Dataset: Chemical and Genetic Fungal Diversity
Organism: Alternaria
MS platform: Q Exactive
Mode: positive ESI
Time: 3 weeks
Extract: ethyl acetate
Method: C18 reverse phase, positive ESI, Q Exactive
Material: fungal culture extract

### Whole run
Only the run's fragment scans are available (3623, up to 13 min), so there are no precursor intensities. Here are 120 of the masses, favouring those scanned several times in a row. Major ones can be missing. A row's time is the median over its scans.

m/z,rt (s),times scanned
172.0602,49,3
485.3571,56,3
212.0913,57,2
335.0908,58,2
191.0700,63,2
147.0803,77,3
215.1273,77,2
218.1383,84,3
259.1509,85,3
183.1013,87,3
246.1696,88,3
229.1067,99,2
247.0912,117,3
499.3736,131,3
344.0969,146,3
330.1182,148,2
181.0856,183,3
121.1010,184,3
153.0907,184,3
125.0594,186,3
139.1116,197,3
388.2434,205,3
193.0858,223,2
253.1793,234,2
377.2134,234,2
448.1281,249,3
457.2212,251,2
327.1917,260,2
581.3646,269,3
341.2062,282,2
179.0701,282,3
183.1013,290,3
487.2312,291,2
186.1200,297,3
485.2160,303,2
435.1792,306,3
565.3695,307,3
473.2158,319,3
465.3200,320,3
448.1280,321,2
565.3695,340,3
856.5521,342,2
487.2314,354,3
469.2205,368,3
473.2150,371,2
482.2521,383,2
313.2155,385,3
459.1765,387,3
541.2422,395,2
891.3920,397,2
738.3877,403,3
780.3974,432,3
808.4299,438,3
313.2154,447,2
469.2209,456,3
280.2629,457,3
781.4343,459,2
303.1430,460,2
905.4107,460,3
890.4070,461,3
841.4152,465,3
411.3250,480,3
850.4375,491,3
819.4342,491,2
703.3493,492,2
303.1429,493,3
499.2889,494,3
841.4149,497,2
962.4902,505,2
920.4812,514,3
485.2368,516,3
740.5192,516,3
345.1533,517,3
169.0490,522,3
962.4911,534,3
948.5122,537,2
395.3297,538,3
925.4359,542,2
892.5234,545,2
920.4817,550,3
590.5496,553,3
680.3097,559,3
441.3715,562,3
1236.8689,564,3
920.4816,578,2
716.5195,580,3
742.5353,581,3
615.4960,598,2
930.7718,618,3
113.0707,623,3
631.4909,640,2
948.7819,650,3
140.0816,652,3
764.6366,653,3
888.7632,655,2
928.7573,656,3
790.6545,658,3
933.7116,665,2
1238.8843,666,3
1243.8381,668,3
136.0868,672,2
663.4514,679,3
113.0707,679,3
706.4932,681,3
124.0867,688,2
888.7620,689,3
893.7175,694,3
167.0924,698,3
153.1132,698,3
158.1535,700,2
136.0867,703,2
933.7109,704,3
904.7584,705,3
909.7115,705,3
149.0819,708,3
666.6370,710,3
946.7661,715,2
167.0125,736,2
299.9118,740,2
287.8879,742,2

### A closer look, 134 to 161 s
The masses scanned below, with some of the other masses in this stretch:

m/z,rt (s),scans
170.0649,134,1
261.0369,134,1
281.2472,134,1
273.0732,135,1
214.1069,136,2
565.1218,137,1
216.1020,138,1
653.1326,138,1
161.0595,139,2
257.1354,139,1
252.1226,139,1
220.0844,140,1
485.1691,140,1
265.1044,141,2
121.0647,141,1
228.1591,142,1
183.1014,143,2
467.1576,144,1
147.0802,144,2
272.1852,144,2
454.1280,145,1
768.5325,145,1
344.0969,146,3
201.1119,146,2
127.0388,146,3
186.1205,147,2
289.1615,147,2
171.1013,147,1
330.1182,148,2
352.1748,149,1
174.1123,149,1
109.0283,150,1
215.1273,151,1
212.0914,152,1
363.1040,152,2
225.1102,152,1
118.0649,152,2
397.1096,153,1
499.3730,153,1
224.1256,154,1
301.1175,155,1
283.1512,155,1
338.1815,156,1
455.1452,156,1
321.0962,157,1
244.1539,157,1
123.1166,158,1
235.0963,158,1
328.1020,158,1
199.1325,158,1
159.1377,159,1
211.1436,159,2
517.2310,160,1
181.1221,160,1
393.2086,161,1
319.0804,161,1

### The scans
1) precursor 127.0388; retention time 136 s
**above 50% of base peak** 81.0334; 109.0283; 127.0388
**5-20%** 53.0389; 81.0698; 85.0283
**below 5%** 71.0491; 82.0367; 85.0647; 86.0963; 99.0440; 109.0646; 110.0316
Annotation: The ion is C6H7O3+. (p = 1.00).
Peak formulas, by exact mass:
127.0388 = precursor
109.0283 = C6H5O2+ (H2O lost)
85.0283 = C4H5O2+ (C2H2O lost)
81.0334 = C5H5O+ (CH2O2 lost)
53.0389 = C4H5+ (C2H2O3 lost)

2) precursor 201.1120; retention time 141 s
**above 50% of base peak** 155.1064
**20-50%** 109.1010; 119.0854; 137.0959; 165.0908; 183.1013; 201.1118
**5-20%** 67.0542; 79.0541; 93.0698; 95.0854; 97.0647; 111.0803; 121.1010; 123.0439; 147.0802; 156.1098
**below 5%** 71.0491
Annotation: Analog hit: Sebacic acid | O=C(O)CCCCCCCCC(=O)O | [M+H-H2O]+ | delta +15.9949 | +O. Ion formula C10H17O4+. Likely change: an extra oxygen (hydroxylated or oxidized form). The link is tentative.
Peak formulas, by exact mass:
201.1118 = precursor
183.1013 = C10H15O3+ (H2O lost)
165.0908 = C10H13O2+ (2 H2O lost)
155.1064 = C9H15O2+ (CH2O2 lost)
147.0802 = C10H11O+ (3 H2O lost)
137.0959 = C9H13O+ (CH2O2 + H2O lost)
121.1010 = C9H13+ (CH4O4 lost)
119.0854 = C9H11+
111.0803 = C7H11O+ (C3H6O3 lost)
97.0647 = C6H9O+
95.0854 = C7H11+
93.0698 = C7H9+
79.0541 = C6H7+
67.0542 = C5H7+

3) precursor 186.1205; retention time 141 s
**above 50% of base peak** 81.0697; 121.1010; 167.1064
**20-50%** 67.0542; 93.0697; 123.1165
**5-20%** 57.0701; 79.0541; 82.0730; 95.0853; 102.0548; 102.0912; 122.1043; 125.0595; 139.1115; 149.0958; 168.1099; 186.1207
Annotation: Likely formula C10H16O3 ([M+H]+, ion C10H17O3+). What was isolated is the M+1 isotope of that ion. (p = 0.87)

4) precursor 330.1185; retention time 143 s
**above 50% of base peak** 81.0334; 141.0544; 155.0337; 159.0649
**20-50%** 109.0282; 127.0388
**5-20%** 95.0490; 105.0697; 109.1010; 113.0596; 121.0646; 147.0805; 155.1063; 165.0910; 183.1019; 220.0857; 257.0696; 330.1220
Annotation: Likely formula C14H16O8 ([M+NH4]+, ion C14H20NO8+). (p = 0.92).
Peak formulas, by exact mass:
183.1019 = C10H15O3+
165.0910 = C10H13O2+
159.0649 = C7H11O4+
155.1063 = C9H15O2+
155.0337 = C7H7O4+
147.0805 = C10H11O+
141.0544 = C7H9O3+
127.0388 = C6H7O3+
121.0646 = C8H9O+
113.0596 = C6H9O2+
109.1010 = C8H13+
109.0282 = C6H5O2+
105.0697 = C8H9+
95.0490 = C6H7O+
81.0334 = C5H5O+

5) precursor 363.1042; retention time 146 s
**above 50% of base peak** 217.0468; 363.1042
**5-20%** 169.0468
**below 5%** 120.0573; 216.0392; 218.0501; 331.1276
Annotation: Likely formula C16H20O8 ([M+Na]+, ion C16H20NaO8+). (p = 0.99).
Peak formulas, by exact mass:
363.1042 = precursor
217.0468 = C10H10NaO4+
169.0468 = C6H10NaO4+

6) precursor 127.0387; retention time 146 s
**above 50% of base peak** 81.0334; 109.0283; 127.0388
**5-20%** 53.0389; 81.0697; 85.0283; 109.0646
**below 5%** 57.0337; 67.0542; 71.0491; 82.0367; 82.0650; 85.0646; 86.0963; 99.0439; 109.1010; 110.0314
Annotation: The ion is C6H7O3+. (p = 1.00).
Peak formulas, by exact mass:
127.0388 = precursor
109.0283 = C6H5O2+ (H2O lost)
99.0439 = C5H7O2+ (CO lost)
85.0283 = C4H5O2+ (C2H2O lost)
81.0334 = C5H5O+ (CH2O2 lost)
71.0491 = C4H7O+ (C2O2 lost)
53.0389 = C4H5+ (C2H2O3 lost)

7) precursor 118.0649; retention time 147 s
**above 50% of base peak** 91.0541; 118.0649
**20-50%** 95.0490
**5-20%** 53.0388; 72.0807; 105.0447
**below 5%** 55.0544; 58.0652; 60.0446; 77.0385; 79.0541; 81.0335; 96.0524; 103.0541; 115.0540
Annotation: The ion is C8H8N+. (p = 1.00).
Peak formulas, by exact mass:
118.0649 = precursor
91.0541 = C7H7+ (HCN lost)
53.0388 = C4H5+ (C4H3N lost)

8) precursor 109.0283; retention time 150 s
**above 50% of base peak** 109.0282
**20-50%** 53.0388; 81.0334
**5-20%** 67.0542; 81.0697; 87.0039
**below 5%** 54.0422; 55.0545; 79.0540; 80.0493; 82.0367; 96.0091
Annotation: [M+H-H2O]+ of C6H6O3; best candidate, uncertain: 5-Hydroxymethyl-2-furancarboxaldehyde, O=Cc1ccc(CO)o1. (p = 0.55).
Structure candidates, most likely first:
5-Hydroxymethyl-2-furancarboxaldehyde, O=Cc1ccc(CO)o1 as [M+H-H2O]+: 0.55
1,4-benzoquinone, O=C1C=CC(=O)C=C1 as [M+H]+: 0.04
other: 0.41
Peak formulas, by exact mass:
109.0282 = precursor
81.0334 = C5H5O+ (CO lost)
53.0388 = C4H5+ (C2O2 lost)

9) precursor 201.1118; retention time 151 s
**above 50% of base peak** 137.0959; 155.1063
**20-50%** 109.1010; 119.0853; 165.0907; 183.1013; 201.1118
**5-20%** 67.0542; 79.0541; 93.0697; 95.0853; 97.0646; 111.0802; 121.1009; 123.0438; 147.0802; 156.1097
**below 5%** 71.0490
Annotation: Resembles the [M+H-H2O]+ spectrum of Sebacic acid (O=C(O)CCCCCCCCC(=O)O, m/z 185.1172); the precursor differs by +O. That gives C10H17O4+. The formula is firmer than the structure.
Peak formulas, by exact mass:
201.1118 = precursor
183.1013 = C10H15O3+ (H2O lost)
165.0907 = C10H13O2+ (2 H2O lost)
155.1063 = C9H15O2+ (CH2O2 lost)
147.0802 = C10H11O+ (3 H2O lost)
137.0959 = C9H13O+ (CH2O2 + H2O lost)
121.1009 = C9H13+ (CH4O4 lost)
119.0853 = C9H11+
111.0802 = C7H11O+ (C3H6O3 lost)
97.0646 = C6H9O+
95.0853 = C7H11+
93.0697 = C7H9+
79.0541 = C6H7+
67.0542 = C5H7+

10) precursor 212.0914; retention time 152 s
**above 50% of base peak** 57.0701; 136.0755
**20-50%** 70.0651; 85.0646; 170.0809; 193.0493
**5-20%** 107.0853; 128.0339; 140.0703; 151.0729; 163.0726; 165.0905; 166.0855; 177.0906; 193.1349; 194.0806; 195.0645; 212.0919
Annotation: The ion is C10H14NO4+. (p = 0.99).
Peak formulas, by exact mass:
212.0919 = precursor
195.0645 = C10H11O4+ (NH3 lost)
194.0806 = C10H12NO3+ (H2O lost)
170.0809 = C8H12NO3+ (C2H2O lost)
166.0855 = C9H12NO2+ (CH2O2 lost)
140.0703 = C7H10NO2+ (C3H4O2 lost)
136.0755 = C8H10NO+ (C2H4O3 lost)
128.0339 = C5H6NO3+ (C5H8O lost)
107.0853 = C8H11+
85.0646 = C5H9O+
70.0651 = C4H8N+
57.0701 = C4H9+

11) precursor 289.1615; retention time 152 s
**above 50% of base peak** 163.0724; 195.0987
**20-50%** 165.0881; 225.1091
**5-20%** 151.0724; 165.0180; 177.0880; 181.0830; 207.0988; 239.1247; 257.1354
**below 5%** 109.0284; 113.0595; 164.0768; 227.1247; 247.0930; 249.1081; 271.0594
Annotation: Tentative composition C10H21N6O4+.

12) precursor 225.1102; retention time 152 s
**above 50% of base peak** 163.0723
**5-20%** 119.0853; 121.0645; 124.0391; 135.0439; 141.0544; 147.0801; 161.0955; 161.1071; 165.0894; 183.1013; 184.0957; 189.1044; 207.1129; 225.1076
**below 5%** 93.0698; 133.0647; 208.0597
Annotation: Tentative composition C10H18NaO4+. This scan alone may not settle the call. (p = 0.58).
Peak formulas, by exact mass:
225.1076 = precursor
183.1013 = C10H15O3+
163.0723 = C8H12NaO2+ (C2H6O2 lost)
147.0801 = C10H11O+
141.0544 = C7H9O3+
133.0647 = C9H9O+
121.0645 = C8H9O+
119.0853 = C9H11+
93.0698 = C7H9+

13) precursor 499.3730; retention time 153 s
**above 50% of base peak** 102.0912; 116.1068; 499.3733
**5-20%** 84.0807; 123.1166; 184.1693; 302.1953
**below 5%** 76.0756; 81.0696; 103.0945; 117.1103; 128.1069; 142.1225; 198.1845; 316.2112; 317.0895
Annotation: Likely formula C27H50N2O6 ([M+H]+, ion C27H51N2O6+). (p = 0.97).
Peak formulas, by exact mass:
499.3733 = precursor
316.2112 = C16H30NO5+
302.1953 = C15H28NO5+
184.1693 = C11H22NO+
142.1225 = C8H16NO+
128.1069 = C7H14NO+
123.1166 = C9H15+
116.1068 = C6H14NO+
102.0912 = C5H12NO+
84.0807 = C5H10N+

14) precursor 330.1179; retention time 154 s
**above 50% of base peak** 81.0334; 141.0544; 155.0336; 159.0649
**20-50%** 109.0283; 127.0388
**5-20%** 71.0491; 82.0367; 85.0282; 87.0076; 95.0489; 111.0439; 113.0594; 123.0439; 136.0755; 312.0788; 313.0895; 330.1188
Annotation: The ion is C14H20NO8+. (p = 1.00).
Peak formulas, by exact mass:
330.1188 = precursor
159.0649 = C7H11O4+
155.0336 = C7H7O4+
141.0544 = C7H9O3+
127.0388 = C6H7O3+
123.0439 = C7H7O2+
113.0594 = C6H9O2+
111.0439 = C6H7O2+
109.0283 = C6H5O2+
95.0489 = C6H7O+
87.0076 = C3H3O3+
85.0282 = C4H5O2+
81.0334 = C5H5O+
71.0491 = C4H7O+

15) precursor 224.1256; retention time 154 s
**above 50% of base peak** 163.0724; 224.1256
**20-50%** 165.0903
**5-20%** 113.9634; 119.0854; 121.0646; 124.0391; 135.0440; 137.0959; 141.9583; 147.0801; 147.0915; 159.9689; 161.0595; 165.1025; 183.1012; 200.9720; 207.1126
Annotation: The ion is C10H19NNaO3+. Another ion of the same compound would help confirm this. (p = 0.90).
Peak formulas, by exact mass:
224.1256 = precursor
183.1012 = C10H15O3+
165.0903 = C10H13O2+
163.0724 = C8H12NaO2+ (C2H7NO lost)
147.0801 = C10H11O+
137.0959 = C9H13O+
121.0646 = C8H9O+
119.0854 = C9H11+

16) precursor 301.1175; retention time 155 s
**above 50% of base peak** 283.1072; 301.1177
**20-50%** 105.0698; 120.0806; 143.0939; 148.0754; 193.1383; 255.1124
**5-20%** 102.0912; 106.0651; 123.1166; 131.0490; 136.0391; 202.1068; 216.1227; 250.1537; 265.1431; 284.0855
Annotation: The ion is C16H17N2O4+. (p = 1.00).
Peak formulas, by exact mass:
301.1177 = precursor
283.1072 = C16H15N2O3+ (H2O lost)
255.1124 = C15H15N2O2+ (CH2O2 lost)
148.0754 = C9H10NO+
136.0391 = C7H6NO2+
131.0490 = C9H7O+
120.0806 = C8H10N+
106.0651 = C7H8N+
105.0698 = C8H9+

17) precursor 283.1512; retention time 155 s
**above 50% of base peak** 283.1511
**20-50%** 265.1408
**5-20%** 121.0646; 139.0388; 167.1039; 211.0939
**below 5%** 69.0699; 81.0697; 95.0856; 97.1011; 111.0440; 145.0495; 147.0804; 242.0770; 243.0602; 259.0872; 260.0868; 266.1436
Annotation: Likely formula C13H24O5 ([M+Na]+, ion C13H24NaO5+). (p = 0.97).
Peak formulas, by exact mass:
283.1511 = precursor
265.1408 = C13H22NaO4+ (H2O lost)
211.0939 = C9H16NaO4+ (C4H8O lost)
167.1039 = C8H16NaO2+
147.0804 = C10H11O+
145.0495 = C6H9O4+
139.0388 = C7H7O3+
121.0646 = C8H9O+
111.0440 = C6H7O2+
97.1011 = C7H13+
95.0856 = C7H11+
81.0697 = C6H9+
69.0699 = C5H9+

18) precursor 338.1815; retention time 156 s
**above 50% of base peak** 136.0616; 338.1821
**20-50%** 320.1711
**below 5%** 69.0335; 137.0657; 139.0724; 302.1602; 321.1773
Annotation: Likely formula C15H23N5O4 ([M+H]+, ion C15H24N5O4+). (p = 0.96).
Peak formulas, by exact mass:
338.1821 = precursor
320.1711 = C15H22N5O3+ (H2O lost)
302.1602 = C15H20N5O2+ (2 H2O lost)
136.0616 = C5H6N5+

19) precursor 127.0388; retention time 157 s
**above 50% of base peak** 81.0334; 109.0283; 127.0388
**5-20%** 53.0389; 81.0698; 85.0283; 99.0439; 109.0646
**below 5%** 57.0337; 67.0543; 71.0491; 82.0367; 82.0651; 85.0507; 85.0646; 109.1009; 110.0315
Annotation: The ion is C6H7O3+. (p = 1.00).
Peak formulas, by exact mass:
127.0388 = precursor
109.0283 = C6H5O2+ (H2O lost)
99.0439 = C5H7O2+ (CO lost)
85.0283 = C4H5O2+ (C2H2O lost)
81.0334 = C5H5O+ (CH2O2 lost)
71.0491 = C4H7O+ (C2O2 lost)
53.0389 = C4H5+ (C2H2O3 lost)

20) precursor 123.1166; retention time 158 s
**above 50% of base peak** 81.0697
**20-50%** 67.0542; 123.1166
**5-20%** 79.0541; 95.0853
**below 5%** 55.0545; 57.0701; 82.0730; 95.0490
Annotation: The ion is C9H15+. (p = 1.00).
Peak formulas, by exact mass:
123.1166 = precursor
95.0853 = C7H11+ (C2H4 lost)
81.0697 = C6H9+ (C3H6 lost)
79.0541 = C6H7+ (C3H8 lost)
67.0542 = C5H7+ (C4H8 lost)

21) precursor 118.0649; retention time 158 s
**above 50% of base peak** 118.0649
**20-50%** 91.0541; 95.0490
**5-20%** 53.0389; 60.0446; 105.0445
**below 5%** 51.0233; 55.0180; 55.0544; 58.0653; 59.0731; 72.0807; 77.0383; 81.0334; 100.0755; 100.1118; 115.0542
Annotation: The ion is C8H8N+.

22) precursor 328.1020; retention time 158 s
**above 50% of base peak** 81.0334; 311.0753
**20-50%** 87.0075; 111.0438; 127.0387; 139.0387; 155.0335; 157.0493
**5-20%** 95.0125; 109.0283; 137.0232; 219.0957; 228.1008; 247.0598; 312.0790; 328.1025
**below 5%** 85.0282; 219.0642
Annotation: Likely formula C14H14O8 ([M+NH4]+, ion C14H18NO8+). (p = 0.97).
Peak formulas, by exact mass:
328.1025 = precursor
311.0753 = C14H15O8+ (NH3 lost)
247.0598 = C13H11O5+
219.0642 = C12H11O4+
157.0493 = C7H9O4+
155.0335 = C7H7O4+
139.0387 = C7H7O3+
137.0232 = C7H5O3+
127.0387 = C6H7O3+
111.0438 = C6H7O2+
109.0283 = C6H5O2+
95.0125 = C5H3O2+
87.0075 = C3H3O3+
85.0282 = C4H5O2+
81.0334 = C5H5O+

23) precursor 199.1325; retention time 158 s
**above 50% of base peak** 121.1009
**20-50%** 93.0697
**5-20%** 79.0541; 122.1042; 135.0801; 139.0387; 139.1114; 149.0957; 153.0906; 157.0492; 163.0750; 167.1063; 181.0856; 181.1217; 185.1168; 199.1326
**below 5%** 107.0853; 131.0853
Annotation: Likely formula C11H18O3 ([M+H]+, ion C11H19O3+). (p = 0.95).
Peak formulas, by exact mass:
199.1326 = precursor
185.1168 = C10H17O3+ (CH2 lost)
181.1217 = C11H17O2+ (H2O lost)
167.1063 = C10H15O2+ (CH4O lost)
153.0906 = C9H13O2+ (C2H6O lost)
149.0957 = C10H13O+
139.1114 = C9H15O+ (C2H4O2 lost)
135.0801 = C9H11O+
131.0853 = C10H11+
121.1009 = C9H13+ (C2H6O3 lost)
107.0853 = C8H11+ (C3H8O3 lost)
93.0697 = C7H9+
79.0541 = C6H7+

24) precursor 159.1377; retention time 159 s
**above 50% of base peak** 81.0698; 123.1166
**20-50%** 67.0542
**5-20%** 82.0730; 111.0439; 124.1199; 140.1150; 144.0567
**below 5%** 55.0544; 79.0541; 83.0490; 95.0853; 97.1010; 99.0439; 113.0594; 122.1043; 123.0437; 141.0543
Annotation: Likely formula C9H18O2 ([M+H]+, ion C9H19O2+). (p = 0.99).
Peak formulas, by exact mass:
123.1166 = C9H15+ (2 H2O lost)
97.1010 = C7H13+ (C2H6O2 lost)
95.0853 = C7H11+
81.0698 = C6H9+
67.0542 = C5H7+

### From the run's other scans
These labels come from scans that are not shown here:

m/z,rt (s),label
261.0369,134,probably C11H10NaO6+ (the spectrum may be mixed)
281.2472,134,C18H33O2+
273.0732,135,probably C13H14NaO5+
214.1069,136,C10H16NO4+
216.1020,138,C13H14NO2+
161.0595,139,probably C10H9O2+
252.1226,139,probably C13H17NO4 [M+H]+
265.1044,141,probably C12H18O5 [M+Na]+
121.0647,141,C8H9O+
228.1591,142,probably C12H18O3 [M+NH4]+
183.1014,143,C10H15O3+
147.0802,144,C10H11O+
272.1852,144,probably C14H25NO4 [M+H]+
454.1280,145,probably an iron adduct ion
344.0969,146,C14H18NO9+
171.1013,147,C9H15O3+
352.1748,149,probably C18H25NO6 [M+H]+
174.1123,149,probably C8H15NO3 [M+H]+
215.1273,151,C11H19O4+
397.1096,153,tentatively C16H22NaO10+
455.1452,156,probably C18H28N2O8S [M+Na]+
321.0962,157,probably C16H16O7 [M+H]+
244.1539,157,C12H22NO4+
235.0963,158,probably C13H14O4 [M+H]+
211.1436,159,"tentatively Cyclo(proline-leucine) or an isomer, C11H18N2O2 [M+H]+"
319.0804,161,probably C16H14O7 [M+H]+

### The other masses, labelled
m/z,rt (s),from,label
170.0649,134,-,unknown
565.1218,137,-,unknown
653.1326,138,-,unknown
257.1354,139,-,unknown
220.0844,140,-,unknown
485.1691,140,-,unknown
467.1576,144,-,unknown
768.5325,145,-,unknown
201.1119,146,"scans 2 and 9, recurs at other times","C10H17O4+ (perhaps background, or a peak's tail)"
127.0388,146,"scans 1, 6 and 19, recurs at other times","C6H7O3+ (perhaps background, or a peak's tail)"
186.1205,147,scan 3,perhaps an isotope peak of C10H17O3+
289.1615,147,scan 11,tentatively C10H21N6O4+
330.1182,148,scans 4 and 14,probably C14H16O8 [M+NH4]+
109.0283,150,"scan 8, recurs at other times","tentatively 5-Hydroxymethyl-2-furancarboxaldehyde, C6H6O3 [M+H-H2O]+ (perhaps background, or a peak's tail)"
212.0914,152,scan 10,C10H14NO4+
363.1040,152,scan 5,probably C16H20O8 [M+Na]+
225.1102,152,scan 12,tentatively C10H18NaO4+
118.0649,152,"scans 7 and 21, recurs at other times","C8H8N+ (perhaps background, or a peak's tail)"
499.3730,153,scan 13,probably C27H50N2O6 [M+H]+
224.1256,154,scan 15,probably C10H19NNaO3+
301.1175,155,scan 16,C16H17N2O4+
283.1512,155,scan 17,probably C13H24O5 [M+Na]+
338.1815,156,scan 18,probably C15H23N5O4 [M+H]+
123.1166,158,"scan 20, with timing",probably [M+H-2H2O]+ of the molecule that gives 159.1377 (C9H18O2)
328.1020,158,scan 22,probably C14H14O8 [M+NH4]+
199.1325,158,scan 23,probably C11H18O3 [M+H]+
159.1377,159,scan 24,probably C9H18O2 [M+H]+
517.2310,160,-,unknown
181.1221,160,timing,probably [M+H-H2O]+ of the molecule that gives 199.1325 (C11H18O3)
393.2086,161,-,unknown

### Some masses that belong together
- At 158 s, 2 masses probably come from one molecule, C11H18O3: 199.1325 [M+H]+ and 181.1221 [M+H-H2O]+.
- At 159 s, 2 masses probably come from one molecule, C9H18O2: 159.1377 [M+H]+ and 123.1166 [M+H-2H2O]+.